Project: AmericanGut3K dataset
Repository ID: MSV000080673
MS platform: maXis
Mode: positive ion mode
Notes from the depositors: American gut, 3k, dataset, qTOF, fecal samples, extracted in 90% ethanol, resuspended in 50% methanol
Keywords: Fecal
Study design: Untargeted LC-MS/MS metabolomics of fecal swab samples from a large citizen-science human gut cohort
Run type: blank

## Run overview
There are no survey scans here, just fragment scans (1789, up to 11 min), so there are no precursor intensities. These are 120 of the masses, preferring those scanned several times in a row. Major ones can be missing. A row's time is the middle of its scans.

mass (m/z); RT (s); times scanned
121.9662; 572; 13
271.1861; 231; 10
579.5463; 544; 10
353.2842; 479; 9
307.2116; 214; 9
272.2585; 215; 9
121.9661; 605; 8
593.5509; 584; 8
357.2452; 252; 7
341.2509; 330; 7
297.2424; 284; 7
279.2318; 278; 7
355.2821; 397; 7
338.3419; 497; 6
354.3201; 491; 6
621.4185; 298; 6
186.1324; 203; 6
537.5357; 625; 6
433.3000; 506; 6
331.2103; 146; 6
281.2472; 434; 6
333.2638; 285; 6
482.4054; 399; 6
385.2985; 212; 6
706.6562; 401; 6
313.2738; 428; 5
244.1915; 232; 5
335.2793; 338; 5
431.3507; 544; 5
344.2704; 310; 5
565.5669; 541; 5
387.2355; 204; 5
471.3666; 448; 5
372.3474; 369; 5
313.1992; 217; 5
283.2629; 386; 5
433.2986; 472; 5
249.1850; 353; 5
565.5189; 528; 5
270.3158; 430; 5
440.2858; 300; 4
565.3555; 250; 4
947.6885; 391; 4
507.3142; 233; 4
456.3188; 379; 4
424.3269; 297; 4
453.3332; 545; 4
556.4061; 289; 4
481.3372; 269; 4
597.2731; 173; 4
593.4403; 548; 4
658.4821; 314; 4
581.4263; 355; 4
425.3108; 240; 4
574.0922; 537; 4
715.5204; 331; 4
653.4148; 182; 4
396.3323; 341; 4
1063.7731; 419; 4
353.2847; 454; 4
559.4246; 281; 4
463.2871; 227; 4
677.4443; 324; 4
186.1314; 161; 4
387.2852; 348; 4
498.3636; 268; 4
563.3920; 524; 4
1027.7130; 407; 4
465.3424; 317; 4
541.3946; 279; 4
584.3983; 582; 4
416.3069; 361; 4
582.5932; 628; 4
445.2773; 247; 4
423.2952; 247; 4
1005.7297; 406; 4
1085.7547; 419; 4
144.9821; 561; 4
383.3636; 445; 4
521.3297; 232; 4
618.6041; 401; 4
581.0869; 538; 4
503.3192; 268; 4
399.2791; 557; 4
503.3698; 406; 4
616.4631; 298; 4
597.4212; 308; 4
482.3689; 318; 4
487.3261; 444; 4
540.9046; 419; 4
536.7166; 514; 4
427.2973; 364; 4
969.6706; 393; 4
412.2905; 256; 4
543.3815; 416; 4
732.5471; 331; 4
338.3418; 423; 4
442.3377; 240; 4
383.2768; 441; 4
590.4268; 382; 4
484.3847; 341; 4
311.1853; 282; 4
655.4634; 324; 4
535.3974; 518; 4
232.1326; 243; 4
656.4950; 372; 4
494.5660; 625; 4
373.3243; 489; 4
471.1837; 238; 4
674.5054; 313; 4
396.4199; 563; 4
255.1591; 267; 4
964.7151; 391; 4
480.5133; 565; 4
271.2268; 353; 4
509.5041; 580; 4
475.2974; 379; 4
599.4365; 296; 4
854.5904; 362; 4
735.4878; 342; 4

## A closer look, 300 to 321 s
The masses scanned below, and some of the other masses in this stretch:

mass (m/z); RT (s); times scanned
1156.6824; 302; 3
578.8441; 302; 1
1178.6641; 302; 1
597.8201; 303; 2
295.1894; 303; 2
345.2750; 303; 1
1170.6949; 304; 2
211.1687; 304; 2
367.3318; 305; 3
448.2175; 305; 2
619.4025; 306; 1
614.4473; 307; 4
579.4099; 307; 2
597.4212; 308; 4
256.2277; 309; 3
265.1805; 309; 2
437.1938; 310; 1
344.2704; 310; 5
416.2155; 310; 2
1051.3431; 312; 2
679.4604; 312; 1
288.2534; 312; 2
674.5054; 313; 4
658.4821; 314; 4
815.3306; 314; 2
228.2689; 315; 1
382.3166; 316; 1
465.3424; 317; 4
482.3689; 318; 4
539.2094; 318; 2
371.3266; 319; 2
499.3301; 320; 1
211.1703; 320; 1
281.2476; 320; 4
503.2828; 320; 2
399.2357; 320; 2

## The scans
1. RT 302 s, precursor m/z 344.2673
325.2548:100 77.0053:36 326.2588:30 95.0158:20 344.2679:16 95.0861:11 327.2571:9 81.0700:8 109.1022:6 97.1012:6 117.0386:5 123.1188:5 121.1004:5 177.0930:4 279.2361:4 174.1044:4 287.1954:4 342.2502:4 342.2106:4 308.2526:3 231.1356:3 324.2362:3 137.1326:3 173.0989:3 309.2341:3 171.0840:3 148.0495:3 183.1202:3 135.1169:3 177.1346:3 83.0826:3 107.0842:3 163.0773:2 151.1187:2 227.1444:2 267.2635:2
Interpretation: Fragments with one fitting formula: 97.1012 C7H13+, 95.0861 C7H11+, 81.0700 C6H9+.

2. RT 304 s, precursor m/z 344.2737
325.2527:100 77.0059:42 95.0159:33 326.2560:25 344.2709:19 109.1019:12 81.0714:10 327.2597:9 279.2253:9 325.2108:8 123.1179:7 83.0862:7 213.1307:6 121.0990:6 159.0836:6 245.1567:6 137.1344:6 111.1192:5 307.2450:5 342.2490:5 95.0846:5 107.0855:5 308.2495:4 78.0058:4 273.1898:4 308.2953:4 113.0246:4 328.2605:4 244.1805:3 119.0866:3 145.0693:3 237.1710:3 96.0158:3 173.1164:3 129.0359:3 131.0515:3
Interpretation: Fragments with one fitting formula: 109.1019 C8H13+, 83.0862 C6H11+.

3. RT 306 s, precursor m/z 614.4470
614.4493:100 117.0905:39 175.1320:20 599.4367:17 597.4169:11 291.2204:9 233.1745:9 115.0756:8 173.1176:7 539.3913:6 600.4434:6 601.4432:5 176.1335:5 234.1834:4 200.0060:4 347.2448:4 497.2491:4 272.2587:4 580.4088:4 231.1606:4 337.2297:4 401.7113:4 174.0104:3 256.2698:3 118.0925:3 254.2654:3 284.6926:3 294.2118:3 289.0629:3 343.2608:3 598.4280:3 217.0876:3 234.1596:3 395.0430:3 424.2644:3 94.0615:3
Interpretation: Ion formula probably C30H64NO11+. Estimated probability 0.60.
Peaks: 614.4493 C30H64NO11+ (precursor); 597.4169 C30H61O11+ loss of NH3; 291.2204 C18H29NO2+•; 272.2587 C16H34NO2+; 234.1834 C15H24NO+; 233.1745 C12H25O4+; 175.1320 C9H19O3+; 173.1176 C9H17O3+; 117.0905 C6H13O2+; 115.0756 C6H11O2+

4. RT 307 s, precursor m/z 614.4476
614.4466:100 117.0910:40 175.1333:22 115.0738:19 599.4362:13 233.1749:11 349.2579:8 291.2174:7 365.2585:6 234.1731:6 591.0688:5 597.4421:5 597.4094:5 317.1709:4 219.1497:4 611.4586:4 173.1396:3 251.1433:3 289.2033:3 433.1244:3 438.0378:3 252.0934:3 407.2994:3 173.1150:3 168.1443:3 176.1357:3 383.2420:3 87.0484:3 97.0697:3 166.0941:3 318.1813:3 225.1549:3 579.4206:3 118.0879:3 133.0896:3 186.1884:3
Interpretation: Ion formula probably C30H64NO11+. Estimated probability 0.62.
Peaks: 614.4466 C30H64NO11+ (precursor); 407.2994 C21H43O7+; 349.2579 C18H37O6+; 291.2174 C15H31O5+; 251.1433 C18H19O+; 233.1749 C12H25O4+; 175.1333 C9H19O3+; 117.0910 C6H13O2+

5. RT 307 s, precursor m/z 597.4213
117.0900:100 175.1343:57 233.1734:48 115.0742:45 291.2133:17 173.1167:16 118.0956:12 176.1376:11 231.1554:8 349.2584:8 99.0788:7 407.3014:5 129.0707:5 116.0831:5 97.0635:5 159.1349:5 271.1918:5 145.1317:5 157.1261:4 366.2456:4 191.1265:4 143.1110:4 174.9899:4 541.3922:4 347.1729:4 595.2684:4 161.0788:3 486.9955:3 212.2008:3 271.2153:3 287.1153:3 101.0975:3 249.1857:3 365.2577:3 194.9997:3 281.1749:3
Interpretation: Ion C30H61O11+, likely [M+H]+ of C30H60O11; structure open. Estimated probability 0.78. Class: Organooxygen compounds.
Peaks: 407.3014 C21H43O7+; 349.2584 C18H37O6+; 233.1734 C12H25O4+; 173.1167 C9H17O3+; 117.0900 C6H13O2+; 115.0742 C6H11O2+; 97.0635 C6H9O+

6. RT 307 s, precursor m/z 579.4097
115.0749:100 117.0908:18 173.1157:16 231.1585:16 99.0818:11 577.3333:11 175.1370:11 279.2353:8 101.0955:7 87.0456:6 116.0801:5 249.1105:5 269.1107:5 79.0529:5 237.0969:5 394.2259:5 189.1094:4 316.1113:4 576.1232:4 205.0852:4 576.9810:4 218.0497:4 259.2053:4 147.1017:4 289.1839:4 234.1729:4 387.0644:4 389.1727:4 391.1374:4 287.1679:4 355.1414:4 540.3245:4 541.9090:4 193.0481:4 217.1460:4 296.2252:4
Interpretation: Elutes with scan 5, and together they fit one molecule, C30H60O11, as [M+H]+ there and [M+H-H2O]+ here. That would make the ion C30H59O10+.
Peaks: 259.2053 C18H27O+; 249.1105 C14H17O4+; 237.0969 C9H17O7+; 231.1585 C12H23O4+; 205.0852 C12H13O3+; 173.1157 C9H17O3+; 147.1017 C7H15O3+; 117.0908 C6H13O2+; 115.0749 C6H11O2+; 101.0955 C6H13O+

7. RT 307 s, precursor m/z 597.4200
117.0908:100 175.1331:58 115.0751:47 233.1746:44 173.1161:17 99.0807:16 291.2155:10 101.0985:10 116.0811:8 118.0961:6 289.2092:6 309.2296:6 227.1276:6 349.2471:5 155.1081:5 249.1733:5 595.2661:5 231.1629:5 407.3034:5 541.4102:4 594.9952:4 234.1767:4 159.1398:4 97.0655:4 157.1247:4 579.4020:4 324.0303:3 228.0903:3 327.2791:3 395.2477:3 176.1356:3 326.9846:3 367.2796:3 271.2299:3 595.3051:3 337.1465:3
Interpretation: Ion C30H61O11+, likely [M+H]+ of C30H60O11; structure open. Estimated probability 0.78.
Peaks: 291.2155 C15H31O5+; 233.1746 C12H25O4+; 227.1276 C12H19O4+; 175.1331 C9H19O3+; 173.1161 C9H17O3+; 117.0908 C6H13O2+; 115.0751 C6H11O2+; 99.0807 C6H11O+

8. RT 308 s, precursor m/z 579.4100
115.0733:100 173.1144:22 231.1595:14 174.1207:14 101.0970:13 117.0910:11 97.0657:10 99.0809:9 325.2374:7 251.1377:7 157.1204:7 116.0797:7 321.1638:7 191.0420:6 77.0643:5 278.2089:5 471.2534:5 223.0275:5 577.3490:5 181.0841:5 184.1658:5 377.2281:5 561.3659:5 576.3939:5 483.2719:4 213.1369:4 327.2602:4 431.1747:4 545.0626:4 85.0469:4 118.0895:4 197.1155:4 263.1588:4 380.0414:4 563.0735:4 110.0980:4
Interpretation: Comes out with scan 5, and the two masses fit one molecule, C30H60O11, as [M+H]+ there and [M+H-H2O]+ here. That would make the ion C30H59O10+.

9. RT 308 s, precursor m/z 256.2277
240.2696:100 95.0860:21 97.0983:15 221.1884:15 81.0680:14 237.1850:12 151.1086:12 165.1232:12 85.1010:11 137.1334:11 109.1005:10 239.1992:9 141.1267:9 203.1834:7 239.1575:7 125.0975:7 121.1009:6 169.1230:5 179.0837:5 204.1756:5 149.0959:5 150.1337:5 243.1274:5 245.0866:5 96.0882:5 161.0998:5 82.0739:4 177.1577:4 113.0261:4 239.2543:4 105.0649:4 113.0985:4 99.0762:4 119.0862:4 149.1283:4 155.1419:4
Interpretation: Ion formula probably C15H30NO2+.

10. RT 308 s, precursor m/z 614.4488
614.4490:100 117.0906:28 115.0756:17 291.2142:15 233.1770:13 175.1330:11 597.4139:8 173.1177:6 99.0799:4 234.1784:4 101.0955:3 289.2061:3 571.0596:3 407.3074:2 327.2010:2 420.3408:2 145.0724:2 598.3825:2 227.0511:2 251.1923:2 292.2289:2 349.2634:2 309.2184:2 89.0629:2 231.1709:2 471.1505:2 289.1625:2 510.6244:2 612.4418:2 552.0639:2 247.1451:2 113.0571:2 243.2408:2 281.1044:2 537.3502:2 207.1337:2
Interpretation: Comes out with scan 5, and the two masses fit one molecule, C30H60O11, as [M+H]+ there and [M+NH4]+ here. Without that clue: Fragments with one fitting formula: 173.1177 C9H17O3+, 115.0756 C6H11O2+.

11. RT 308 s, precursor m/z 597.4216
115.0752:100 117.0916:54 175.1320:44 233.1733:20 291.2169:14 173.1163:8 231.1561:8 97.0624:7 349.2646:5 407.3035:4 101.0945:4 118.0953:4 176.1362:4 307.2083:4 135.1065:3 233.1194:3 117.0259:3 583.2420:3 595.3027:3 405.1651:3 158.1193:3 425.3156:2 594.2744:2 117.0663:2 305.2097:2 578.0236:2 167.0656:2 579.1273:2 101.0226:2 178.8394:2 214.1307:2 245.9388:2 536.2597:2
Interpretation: Ion C30H61O11+, likely [M+H]+ of C30H60O11; structure open. Estimated probability 0.78.
Peaks: 291.2169 C15H31O5+; 233.1733 C12H25O4+; 175.1320 C9H19O3+; 173.1163 C9H17O3+; 117.0916 C6H13O2+; 115.0752 C6H11O2+

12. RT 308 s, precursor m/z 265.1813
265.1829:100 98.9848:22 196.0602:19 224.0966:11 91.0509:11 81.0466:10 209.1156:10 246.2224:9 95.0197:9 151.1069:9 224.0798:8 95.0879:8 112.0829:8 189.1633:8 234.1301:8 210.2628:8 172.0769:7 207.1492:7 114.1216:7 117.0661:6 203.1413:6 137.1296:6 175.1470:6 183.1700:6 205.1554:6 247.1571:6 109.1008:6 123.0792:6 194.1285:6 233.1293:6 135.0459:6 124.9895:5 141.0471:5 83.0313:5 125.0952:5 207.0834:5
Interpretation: Fragments with one fitting formula: 109.1008 C8H13+.

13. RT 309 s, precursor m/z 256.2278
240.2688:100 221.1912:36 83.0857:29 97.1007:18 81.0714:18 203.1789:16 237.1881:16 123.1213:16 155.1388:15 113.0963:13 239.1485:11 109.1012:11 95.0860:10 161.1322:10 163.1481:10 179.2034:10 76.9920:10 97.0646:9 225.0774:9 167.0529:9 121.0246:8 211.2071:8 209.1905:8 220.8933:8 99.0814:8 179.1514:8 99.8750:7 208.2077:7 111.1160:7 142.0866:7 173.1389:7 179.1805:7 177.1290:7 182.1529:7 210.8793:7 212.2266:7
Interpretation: Ion formula probably C15H30NO2+.

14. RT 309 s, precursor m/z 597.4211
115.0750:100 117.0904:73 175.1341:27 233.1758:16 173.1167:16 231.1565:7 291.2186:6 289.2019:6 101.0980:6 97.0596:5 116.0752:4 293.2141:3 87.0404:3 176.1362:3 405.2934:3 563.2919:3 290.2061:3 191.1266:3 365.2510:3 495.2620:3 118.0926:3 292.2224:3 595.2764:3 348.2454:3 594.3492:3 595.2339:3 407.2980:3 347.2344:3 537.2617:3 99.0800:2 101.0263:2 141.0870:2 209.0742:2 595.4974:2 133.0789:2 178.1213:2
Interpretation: Ion formula probably C30H61O11+. Another ion of the same compound would help confirm this. Estimated probability 0.64.
Peaks: 289.2019 C15H29O5+; 173.1167 C9H17O3+; 117.0904 C6H13O2+; 115.0750 C6H11O2+

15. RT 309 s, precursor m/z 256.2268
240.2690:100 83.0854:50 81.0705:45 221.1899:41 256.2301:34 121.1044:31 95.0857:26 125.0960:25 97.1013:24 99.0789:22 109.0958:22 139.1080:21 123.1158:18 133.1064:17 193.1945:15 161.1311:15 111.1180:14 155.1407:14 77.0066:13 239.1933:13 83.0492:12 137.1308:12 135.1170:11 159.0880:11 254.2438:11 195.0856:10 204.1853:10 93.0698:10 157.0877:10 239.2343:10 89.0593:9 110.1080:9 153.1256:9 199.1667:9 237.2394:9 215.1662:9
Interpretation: Ion formula probably C15H30NO2+.

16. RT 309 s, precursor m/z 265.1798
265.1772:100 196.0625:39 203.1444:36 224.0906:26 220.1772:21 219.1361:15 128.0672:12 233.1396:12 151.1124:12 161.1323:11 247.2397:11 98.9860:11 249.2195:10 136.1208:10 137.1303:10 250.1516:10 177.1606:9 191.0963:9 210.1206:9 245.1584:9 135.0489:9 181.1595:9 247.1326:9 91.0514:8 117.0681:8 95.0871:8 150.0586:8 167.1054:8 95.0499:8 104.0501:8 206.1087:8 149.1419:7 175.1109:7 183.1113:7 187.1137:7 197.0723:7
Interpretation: Fragments with one fitting formula: 161.1323 C12H17+, 151.1124 C10H15O+, 95.0499 C6H7O+.

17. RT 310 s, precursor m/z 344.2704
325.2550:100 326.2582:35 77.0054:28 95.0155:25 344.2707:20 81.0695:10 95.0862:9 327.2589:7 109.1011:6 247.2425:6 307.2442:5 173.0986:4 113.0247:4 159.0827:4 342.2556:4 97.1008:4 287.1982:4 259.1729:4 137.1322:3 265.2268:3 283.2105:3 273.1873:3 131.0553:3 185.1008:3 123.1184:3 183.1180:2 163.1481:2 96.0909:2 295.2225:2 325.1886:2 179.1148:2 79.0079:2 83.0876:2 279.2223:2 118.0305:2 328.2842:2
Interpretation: Fragments with one fitting formula: 109.1011 C8H13+, 95.0862 C7H11+, 81.0695 C6H9+.

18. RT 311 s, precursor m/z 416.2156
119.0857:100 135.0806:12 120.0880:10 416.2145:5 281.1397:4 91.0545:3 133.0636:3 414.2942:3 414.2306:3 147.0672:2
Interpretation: Fragments with one fitting formula: 135.0806 C9H11O+, 119.0857 C9H11+.

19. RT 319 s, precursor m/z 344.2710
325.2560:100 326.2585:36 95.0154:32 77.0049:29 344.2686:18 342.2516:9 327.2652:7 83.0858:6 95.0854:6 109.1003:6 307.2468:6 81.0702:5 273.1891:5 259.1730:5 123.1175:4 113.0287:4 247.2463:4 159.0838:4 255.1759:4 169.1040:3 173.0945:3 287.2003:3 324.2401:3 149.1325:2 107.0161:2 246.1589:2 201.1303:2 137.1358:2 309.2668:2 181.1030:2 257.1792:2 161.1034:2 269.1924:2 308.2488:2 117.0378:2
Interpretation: Fragments with one fitting formula: 109.1003 C8H13+, 95.0854 C7H11+, 83.0858 C6H11+, 81.0702 C6H9+.

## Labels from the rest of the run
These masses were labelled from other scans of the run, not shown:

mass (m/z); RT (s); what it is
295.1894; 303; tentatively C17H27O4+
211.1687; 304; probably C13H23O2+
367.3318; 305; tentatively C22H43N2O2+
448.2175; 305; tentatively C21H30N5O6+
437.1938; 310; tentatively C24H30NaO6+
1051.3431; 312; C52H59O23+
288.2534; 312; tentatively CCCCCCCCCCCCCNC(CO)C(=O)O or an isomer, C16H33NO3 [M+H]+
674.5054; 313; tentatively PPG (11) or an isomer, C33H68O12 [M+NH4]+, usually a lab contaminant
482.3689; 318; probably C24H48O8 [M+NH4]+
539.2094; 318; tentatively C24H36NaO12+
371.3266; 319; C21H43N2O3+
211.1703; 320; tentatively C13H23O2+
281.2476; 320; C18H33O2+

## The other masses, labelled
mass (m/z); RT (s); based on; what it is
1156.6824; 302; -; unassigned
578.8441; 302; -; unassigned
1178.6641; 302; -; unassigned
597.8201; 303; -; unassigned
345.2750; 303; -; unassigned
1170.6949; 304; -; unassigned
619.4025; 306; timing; probably [M+Na]+ of the molecule that gives 597.4212 (C30H60O11)
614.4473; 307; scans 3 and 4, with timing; probably [M+NH4]+ of the molecule that gives 597.4212 (C30H60O11)
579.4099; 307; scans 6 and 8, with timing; probably [M+H-H2O]+ of the molecule that gives 597.4212 (C30H60O11)
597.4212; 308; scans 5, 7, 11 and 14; probably C30H60O11 [M+H]+
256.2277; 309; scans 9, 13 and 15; tentatively C15H30NO2+
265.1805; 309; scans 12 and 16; unassigned
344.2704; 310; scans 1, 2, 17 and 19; unassigned
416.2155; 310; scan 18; unassigned
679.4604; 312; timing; probably [M+Na]+ of the molecule that gives 674.5054 (tentatively PPG (11) or an isomer), usually a lab contaminant
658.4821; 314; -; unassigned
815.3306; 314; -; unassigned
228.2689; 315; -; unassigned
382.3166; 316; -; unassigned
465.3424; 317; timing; probably [M+H]+ of the molecule that gives 482.3689 (C24H48O8)
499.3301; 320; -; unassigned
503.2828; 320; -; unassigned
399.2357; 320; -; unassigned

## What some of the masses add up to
- At 308 s, 4 masses probably come from one molecule, C30H60O11: 597.4212 [M+H]+, 619.4025 [M+Na]+, 614.4473 [M+NH4]+ and 579.4099 [M+H-H2O]+.
- At 313 s, 2 masses probably come from one molecule, tentatively PPG (11) or an isomer (C33H68O12), usually a lab contaminant: 674.5054 [M+NH4]+ and 679.4604 [M+Na]+.
- At 318 s, 2 masses probably come from one molecule, C24H48O8: 482.3689 [M+NH4]+ and 465.3424 [M+H]+.